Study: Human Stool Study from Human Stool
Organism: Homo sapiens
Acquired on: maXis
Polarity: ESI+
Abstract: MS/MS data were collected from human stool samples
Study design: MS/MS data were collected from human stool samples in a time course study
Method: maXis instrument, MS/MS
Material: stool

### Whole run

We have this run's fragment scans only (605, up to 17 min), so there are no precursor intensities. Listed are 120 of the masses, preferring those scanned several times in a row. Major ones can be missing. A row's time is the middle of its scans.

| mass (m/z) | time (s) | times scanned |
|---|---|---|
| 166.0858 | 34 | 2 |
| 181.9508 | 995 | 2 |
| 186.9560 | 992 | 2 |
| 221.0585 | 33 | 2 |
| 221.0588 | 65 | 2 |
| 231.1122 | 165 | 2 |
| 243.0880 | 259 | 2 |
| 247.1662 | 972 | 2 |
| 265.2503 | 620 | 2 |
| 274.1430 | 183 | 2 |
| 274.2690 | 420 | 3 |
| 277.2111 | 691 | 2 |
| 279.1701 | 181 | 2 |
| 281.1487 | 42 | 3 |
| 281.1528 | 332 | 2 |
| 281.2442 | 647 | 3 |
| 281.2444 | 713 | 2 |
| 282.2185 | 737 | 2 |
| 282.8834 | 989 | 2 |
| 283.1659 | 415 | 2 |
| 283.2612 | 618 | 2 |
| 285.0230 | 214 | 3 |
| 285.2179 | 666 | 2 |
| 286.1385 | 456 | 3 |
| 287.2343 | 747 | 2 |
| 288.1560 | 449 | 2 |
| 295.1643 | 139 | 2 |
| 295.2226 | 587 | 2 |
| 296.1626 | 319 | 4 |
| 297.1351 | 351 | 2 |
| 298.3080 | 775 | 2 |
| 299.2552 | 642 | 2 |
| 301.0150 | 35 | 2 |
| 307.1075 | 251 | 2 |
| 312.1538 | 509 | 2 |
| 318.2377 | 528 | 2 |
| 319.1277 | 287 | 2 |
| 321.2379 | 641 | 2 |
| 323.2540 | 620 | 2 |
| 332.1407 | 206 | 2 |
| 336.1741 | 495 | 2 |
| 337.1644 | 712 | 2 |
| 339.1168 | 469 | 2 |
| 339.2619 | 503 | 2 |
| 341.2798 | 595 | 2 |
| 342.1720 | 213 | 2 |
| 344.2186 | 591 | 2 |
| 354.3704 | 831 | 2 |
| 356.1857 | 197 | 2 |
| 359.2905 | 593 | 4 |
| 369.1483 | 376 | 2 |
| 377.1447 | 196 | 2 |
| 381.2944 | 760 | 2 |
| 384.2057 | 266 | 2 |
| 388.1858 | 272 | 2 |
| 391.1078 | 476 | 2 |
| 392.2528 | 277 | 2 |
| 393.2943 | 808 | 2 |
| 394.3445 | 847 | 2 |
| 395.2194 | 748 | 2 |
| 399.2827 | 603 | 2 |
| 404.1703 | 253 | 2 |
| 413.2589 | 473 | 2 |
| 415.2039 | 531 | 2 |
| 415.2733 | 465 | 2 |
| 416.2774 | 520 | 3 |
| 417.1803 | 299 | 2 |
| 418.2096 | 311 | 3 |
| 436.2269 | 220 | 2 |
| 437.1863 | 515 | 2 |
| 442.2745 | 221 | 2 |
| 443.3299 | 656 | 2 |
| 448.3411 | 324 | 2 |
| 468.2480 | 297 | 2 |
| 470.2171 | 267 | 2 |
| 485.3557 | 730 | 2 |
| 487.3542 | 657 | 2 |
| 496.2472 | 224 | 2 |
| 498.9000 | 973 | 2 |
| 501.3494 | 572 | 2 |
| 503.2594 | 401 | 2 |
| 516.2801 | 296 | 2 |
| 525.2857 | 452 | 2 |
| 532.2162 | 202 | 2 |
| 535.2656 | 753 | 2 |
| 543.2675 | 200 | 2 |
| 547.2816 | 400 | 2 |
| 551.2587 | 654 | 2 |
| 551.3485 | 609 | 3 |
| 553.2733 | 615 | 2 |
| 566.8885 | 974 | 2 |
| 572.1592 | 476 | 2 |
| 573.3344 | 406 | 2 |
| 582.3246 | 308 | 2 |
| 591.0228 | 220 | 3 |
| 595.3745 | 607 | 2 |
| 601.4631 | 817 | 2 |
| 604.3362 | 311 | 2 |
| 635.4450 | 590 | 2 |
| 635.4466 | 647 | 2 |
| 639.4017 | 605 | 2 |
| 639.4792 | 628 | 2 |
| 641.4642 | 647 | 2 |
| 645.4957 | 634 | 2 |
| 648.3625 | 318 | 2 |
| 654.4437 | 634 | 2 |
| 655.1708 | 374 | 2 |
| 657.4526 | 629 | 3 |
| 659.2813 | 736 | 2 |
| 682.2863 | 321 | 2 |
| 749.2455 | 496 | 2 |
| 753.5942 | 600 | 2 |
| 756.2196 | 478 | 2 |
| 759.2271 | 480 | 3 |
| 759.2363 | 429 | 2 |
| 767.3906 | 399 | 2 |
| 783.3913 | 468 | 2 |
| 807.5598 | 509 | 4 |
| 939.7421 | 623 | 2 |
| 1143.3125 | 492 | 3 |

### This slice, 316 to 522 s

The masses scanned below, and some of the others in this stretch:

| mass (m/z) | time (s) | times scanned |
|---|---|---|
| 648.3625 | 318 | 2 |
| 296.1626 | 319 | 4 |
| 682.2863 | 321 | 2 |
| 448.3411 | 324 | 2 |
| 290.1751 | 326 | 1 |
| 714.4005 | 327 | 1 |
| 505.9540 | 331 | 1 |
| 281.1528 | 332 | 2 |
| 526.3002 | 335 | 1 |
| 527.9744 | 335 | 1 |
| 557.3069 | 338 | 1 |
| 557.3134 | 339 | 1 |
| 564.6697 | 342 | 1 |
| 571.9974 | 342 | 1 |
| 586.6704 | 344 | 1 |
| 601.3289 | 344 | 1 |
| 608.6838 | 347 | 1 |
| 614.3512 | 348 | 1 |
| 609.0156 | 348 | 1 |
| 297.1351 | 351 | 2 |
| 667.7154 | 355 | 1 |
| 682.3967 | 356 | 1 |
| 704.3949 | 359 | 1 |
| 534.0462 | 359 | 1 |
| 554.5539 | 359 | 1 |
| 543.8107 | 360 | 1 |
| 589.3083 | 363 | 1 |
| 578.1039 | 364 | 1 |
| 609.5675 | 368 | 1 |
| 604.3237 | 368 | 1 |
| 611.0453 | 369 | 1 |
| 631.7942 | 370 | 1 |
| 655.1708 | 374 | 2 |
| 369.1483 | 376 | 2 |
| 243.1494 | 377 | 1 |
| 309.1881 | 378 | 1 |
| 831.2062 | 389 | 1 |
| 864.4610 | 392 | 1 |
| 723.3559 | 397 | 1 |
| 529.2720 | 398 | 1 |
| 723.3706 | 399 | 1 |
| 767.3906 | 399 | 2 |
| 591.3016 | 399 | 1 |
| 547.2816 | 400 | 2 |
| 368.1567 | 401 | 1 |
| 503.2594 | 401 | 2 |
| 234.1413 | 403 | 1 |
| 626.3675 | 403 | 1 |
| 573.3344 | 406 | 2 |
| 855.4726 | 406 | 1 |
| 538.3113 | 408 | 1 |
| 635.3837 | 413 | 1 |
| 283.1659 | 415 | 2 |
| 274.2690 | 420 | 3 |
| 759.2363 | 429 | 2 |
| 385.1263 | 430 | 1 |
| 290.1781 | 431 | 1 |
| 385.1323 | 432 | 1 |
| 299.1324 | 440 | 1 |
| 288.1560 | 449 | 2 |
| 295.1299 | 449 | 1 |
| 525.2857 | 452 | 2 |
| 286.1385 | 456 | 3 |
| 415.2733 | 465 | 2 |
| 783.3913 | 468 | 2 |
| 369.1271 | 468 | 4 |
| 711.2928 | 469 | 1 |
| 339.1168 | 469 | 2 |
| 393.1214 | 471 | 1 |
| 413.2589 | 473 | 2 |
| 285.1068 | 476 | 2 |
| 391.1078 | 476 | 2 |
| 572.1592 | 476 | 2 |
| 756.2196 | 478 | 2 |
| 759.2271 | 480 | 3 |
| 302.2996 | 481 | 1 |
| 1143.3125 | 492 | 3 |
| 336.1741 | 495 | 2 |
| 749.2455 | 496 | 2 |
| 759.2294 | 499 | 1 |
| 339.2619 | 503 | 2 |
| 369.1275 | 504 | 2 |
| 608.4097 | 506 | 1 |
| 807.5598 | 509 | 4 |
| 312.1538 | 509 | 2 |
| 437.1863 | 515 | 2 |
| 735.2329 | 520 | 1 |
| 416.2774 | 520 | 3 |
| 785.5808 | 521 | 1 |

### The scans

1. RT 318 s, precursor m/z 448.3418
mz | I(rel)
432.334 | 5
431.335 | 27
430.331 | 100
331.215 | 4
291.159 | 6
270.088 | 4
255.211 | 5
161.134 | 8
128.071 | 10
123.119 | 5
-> Ion formula probably C27H46NO4+. Class: Steroids and steroid derivatives.
Peak formulas, by exact mass: 430.331 C27H44NO3+ (H2O lost); 291.159 C17H23O4+ (C10H23N lost); 255.211 C19H27+ (C8H19NO4 lost); 161.134 C12H17+; 128.071 C6H10NO2+; 123.119 C9H15+

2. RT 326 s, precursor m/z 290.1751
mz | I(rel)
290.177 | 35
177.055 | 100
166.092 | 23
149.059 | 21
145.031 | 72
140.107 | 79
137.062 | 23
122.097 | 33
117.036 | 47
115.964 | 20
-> Ion formula probably C17H24NO3+.
Peak formulas, by exact mass: 290.177 C17H24NO3+ precursor; 177.055 C10H9O3+ (C7H15N lost); 149.059 C9H9O2+ (C8H15NO lost); 140.107 C8H14NO+ (C9H10O2 lost); 137.062 C8H9O2+ (C9H15NO lost); 122.097 C8H12N+ (C9H12O3 lost)

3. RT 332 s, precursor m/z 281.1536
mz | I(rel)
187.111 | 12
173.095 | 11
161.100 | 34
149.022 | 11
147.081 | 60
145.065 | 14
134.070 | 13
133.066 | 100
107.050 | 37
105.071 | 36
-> Ion formula probably C19H21O2+.
Peak formulas, by exact mass: 187.111 C13H15O+ (C6H6O lost); 173.095 C12H13O+ (C7H8O lost); 147.081 C10H11O+ (C9H10O lost); 145.065 C10H9O+ (C9H12O lost); 133.066 C9H9O+ (C10H12O lost); 107.050 C7H7O+ (C12H14O lost); 105.071 C8H9+ (C11H12O2 lost)

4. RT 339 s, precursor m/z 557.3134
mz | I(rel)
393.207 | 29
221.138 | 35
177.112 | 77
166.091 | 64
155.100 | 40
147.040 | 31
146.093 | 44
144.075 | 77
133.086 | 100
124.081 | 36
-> Small ions: 144.075 C5H10N3O2+.

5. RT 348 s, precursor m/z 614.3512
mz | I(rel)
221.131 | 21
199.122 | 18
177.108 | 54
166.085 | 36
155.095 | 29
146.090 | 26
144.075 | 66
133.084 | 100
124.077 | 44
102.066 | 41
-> Small ions: 144.075 C5H10N3O2+, 124.077 C7H10NO+.

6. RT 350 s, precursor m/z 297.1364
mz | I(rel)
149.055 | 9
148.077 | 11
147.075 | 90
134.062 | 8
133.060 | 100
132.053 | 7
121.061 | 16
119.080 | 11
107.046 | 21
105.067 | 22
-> Small ions: 147.075 C5H11N2O3+, 119.080 C4H11N2O2+.

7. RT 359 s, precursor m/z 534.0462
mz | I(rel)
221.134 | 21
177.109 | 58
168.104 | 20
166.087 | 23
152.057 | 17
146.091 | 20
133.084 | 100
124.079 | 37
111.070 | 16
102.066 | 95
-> Small ions: 146.091 C5H12N3O2+.

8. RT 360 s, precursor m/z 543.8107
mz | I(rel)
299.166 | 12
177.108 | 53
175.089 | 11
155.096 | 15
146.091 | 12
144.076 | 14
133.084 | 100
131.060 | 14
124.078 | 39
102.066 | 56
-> Small ions: 146.091 C5H12N3O2+.

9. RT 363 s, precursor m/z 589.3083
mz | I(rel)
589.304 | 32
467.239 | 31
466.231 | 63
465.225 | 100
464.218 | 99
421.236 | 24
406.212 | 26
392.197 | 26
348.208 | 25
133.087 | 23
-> Ion formula probably C33H41N4O6+. Class: Tetrapyrroles and derivatives. This scan alone may not settle the call.
Candidates for C33H40N4O6 [M+H]+, with the chance of each: CCC1=C(C)C(C=c2[nH]c(=Cc3[nH]c(CC4NC(=O)C(C)=C4CC)c(C)c3CCC(=O)O)c(CCC(=O)O)c2C)=NC1=O 0.28; not listed 0.72
Peak formulas, by exact mass: 589.304 C33H41N4O6+ precursor; 466.231 C26H32N3O5+ (C7H9NO lost); 465.225 C28H33O6+ (C5H8N4 lost); 406.212 C24H28N3O3+ (C9H13NO3 lost); 348.208 C22H26N3O+

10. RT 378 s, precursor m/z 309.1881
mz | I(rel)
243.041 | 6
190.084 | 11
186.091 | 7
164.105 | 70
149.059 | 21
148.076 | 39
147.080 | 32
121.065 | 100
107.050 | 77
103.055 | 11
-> Formula candidates: C14H29O7+, score 0.12.

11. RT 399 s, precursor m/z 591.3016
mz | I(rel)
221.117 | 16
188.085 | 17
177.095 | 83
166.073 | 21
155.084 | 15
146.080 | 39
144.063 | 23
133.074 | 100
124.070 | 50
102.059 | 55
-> Small ions: 146.080 C6H12NO3+.

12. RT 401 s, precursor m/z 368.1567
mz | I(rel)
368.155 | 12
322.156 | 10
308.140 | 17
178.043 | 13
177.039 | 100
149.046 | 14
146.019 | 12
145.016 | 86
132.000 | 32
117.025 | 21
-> Formula candidates: C18H21F3N3O2+, score 0.17.

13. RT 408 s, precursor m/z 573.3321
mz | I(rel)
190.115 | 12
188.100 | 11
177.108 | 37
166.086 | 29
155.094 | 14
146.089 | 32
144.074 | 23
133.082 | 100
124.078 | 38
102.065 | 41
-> Small ions: 124.078 C7H10NO+.

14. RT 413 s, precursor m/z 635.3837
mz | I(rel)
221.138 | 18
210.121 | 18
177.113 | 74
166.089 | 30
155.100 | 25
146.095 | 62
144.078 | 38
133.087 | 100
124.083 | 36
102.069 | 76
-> [M+H]+ of C28H58O15, probably HO-PEG14-OH, OCCOCCOCCOCCOCCOCCOCCOCCOCCOCCOCCOCCOCCOCCO.
Candidates for C28H58O15 [M+H]+, with the chance of each: HO-PEG14-OH, OCCOCCOCCOCCOCCOCCOCCOCCOCCOCCOCCOCCOCCOCCO 0.82; not listed 0.18
Peak formulas, by exact mass: 221.138 C10H21O5+; 177.113 C8H17O4+; 133.087 C6H13O3+

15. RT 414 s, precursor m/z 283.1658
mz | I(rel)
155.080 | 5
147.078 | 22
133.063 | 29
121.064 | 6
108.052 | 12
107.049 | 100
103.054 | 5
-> Ion formula probably C19H23O2+. This scan alone may not settle the call.
Peak formulas, by exact mass: 121.064 C8H9O+ (C11H14O lost); 107.049 C7H7O+ (C12H16O lost); 103.054 C8H7+ (C11H16O2 lost)

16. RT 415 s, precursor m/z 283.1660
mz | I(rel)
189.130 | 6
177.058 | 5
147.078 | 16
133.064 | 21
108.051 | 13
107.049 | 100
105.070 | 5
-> Ion formula probably C19H23O2+. This scan alone may not settle the call.
Peak formulas, by exact mass: 133.064 C9H9O+ (C10H14O lost); 107.049 C7H7O+ (C12H16O lost); 105.070 C8H9+ (C11H14O2 lost)

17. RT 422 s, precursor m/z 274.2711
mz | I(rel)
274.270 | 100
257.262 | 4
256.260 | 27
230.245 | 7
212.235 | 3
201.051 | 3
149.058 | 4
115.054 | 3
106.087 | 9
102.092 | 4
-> Neutral losses: H2O to 256.260.

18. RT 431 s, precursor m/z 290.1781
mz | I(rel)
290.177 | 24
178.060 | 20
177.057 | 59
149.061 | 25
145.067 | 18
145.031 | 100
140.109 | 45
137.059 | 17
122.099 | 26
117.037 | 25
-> Small ions: 140.109 C8H14NO+. Formula candidates: C14H28NO3S+, score 0.50.

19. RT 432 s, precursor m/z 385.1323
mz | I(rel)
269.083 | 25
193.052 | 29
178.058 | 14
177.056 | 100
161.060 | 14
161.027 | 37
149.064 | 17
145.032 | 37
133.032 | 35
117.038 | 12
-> Ion formula C21H21O7+; adduct and structure open. This scan alone may not settle the call.

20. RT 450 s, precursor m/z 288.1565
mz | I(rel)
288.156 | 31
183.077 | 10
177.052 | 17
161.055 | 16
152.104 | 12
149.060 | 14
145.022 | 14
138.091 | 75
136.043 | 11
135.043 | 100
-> Tentatively Piperanine, O=C(C=CCCc1ccc2c(c1)OCO2)N1CCCCC1 (C17H21NO3, [M+H]+). Class: Benzodioxoles.
Candidates for C17H21NO3 [M+H]+, with the chance of each: Piperanine, O=C(C=CCCc1ccc2c(c1)OCO2)N1CCCCC1 0.56; not listed 0.44
Peak formulas, by exact mass: 288.156 C17H22NO3+ precursor; 149.060 C9H9O2+ (C8H13NO lost); 138.091 C8H12NO+ (C9H10O2 lost); 135.043 C8H7O2+ (C9H15NO lost)

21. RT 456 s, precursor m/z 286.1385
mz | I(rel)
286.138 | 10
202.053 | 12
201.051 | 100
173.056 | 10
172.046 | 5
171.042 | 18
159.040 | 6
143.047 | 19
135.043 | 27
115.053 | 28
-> Formula candidates: C12H20N3O5+, score 0.15.

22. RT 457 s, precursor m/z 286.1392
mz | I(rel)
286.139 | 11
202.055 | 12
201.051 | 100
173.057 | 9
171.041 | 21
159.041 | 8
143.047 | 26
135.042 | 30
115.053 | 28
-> Formula candidates: C12H20N3O5+, score 0.25.

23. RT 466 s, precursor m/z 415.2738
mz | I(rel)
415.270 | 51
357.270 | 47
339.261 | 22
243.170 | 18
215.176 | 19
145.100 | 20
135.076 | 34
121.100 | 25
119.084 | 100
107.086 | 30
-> No confident match or formula.

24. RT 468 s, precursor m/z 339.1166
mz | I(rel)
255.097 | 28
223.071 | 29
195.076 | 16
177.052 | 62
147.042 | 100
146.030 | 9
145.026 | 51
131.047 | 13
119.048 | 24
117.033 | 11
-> Formula candidates: C15H19N2O7+, score 0.12.

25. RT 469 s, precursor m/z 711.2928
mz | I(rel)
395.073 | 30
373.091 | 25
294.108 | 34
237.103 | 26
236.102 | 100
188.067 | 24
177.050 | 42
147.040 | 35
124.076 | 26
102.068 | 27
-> Not annotated.

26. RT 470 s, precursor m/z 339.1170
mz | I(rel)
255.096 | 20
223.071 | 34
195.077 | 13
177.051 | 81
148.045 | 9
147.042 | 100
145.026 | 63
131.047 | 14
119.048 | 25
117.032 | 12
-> Formula candidates: C15H19N2O7+, score 0.29.

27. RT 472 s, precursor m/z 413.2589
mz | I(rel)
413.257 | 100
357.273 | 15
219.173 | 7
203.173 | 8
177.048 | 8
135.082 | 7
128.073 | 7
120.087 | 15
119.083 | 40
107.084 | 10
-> Not annotated.

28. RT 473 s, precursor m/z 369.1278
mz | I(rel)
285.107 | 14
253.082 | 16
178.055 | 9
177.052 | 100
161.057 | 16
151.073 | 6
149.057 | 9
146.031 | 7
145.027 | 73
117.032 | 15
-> Formula candidates: C16H21N2O8+, score 0.14.

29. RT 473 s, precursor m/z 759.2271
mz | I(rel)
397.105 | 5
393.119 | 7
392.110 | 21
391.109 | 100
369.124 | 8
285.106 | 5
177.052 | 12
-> Formula candidates: C32H43N2O17S+, score 0.14.

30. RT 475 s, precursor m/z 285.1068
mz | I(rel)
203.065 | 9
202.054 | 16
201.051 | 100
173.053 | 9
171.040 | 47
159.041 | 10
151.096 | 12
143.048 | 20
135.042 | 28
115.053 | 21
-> Formula candidates: C12H17N2O6+, score 0.30.

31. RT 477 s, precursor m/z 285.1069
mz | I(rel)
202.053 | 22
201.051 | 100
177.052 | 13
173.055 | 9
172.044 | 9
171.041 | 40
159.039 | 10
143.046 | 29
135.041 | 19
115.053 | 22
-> Formula candidates: C12H17N2O6+, score 0.28.

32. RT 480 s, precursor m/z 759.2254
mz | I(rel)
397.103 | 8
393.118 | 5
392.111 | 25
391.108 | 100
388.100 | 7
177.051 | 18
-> Formula candidates: C32H43N2O17S+, score 0.10.

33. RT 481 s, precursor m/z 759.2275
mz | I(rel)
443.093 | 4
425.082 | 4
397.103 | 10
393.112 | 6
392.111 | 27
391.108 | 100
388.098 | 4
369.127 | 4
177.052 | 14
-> Formula candidates: C32H43N2O17S+, score 0.10.

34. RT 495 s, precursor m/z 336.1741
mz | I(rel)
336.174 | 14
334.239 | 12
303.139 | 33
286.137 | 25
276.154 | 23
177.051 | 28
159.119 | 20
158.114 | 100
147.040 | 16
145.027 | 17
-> Neutral losses: C2H4O2 to 276.154.

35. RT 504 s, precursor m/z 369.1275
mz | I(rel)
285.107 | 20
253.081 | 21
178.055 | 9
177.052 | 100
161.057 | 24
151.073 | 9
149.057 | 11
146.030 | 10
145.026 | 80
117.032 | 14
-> Formula candidates: C16H21N2O8+, score 0.12.

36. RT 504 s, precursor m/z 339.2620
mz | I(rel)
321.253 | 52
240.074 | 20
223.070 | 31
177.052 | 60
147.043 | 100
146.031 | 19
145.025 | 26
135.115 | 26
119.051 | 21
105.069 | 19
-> Neutral losses: H2O to 321.253.

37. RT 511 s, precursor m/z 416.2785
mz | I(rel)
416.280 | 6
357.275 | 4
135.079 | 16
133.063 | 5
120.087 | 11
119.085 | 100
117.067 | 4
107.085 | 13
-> Ion formula probably C25H38NO4+.
Peak formulas, by exact mass: 416.280 C25H38NO4+ precursor; 357.275 C24H37O2+ (CHNO2 lost); 135.079 C9H11O+; 133.063 C9H9O+; 119.085 C9H11+; 107.085 C8H11+

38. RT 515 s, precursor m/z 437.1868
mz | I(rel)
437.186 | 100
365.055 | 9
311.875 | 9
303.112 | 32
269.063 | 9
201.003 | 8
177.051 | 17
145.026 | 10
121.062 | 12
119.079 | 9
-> Unknown.

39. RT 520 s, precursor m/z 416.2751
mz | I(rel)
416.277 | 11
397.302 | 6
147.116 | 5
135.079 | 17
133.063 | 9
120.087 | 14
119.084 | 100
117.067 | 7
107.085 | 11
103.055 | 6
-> Ion formula probably C25H38NO4+. This scan alone may not settle the call.
Peak formulas, by exact mass: 416.277 C25H38NO4+ precursor; 147.116 C11H15+; 135.079 C9H11O+; 133.063 C9H9O+; 119.084 C9H11+; 107.085 C8H11+; 103.055 C8H7+

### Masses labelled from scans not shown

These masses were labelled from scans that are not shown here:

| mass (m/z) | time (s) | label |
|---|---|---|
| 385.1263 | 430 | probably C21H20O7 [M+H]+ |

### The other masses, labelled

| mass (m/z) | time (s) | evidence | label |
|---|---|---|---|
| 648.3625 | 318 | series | probably a PEG-type polymer or detergent, one of a series 44.026 Da apart in neutral mass |
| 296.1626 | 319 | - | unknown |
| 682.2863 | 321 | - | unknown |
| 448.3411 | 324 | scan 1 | tentatively C27H46NO4+ |
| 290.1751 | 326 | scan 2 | tentatively C17H24NO3+ |
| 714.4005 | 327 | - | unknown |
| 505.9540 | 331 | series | probably a PEG-type polymer or detergent, one of a series 44.026 Da apart in neutral mass |
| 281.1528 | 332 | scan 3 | tentatively C19H21O2+ |
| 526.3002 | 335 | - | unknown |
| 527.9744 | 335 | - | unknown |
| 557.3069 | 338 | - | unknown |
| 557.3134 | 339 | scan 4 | unknown |
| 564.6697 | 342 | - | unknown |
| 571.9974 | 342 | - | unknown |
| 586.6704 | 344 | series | probably a PEG-type polymer or detergent, one of a series 44.026 Da apart in neutral mass |
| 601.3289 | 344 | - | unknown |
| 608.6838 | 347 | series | probably a PEG-type polymer or detergent, one of a series 44.026 Da apart in neutral mass |
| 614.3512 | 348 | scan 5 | unknown |
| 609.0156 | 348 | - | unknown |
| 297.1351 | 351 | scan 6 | unknown |
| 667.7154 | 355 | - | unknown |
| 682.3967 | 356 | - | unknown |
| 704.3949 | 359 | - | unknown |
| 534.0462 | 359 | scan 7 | unknown |
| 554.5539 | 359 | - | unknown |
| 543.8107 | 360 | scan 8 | unknown |
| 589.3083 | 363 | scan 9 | tentatively C33H41N4O6+ |
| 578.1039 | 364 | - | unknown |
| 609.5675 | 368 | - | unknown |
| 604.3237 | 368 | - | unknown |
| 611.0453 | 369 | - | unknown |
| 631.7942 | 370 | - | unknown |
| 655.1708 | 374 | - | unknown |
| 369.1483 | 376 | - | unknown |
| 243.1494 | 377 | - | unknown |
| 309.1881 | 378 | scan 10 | unknown |
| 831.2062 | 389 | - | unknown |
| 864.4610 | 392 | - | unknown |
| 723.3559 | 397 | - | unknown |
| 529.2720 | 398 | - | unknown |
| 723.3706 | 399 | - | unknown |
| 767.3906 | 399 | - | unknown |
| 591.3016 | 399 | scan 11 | unknown |
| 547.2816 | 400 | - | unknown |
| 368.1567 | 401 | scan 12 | unknown |
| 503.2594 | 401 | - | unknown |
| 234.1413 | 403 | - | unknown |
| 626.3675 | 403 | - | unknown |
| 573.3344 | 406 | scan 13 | unknown |
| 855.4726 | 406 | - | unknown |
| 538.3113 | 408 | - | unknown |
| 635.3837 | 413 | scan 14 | likely HO-PEG14-OH, C28H58O15 [M+H]+, usually a lab contaminant |
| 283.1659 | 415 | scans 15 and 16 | tentatively C19H23O2+ |
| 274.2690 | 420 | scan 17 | unknown |
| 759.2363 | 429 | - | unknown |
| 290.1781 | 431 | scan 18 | unknown |
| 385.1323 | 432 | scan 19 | probably C21H21O7+ |
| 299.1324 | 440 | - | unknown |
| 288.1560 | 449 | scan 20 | tentatively Piperanine, C17H21NO3 [M+H]+ |
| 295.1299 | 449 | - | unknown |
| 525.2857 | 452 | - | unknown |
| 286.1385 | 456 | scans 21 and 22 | unknown |
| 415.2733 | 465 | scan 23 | unknown |
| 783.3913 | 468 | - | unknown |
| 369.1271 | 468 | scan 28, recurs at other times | unknown (perhaps background, or a peak's tail) |
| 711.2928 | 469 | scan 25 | unknown |
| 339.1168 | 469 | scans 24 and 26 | unknown |
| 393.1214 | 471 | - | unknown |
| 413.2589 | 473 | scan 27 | unknown |
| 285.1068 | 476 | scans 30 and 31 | unknown |
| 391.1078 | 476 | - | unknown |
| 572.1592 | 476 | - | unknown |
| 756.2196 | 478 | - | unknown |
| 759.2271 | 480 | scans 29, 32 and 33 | unknown |
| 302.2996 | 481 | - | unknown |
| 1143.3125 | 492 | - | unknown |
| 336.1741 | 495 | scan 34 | unknown |
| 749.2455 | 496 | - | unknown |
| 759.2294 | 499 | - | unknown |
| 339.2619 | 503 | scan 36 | unknown |
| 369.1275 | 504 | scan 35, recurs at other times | unknown (perhaps background, or a peak's tail) |
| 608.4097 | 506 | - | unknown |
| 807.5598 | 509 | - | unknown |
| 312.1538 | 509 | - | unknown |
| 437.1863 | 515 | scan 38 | unknown |
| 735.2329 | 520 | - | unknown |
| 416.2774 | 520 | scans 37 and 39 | tentatively C25H38NO4+ |
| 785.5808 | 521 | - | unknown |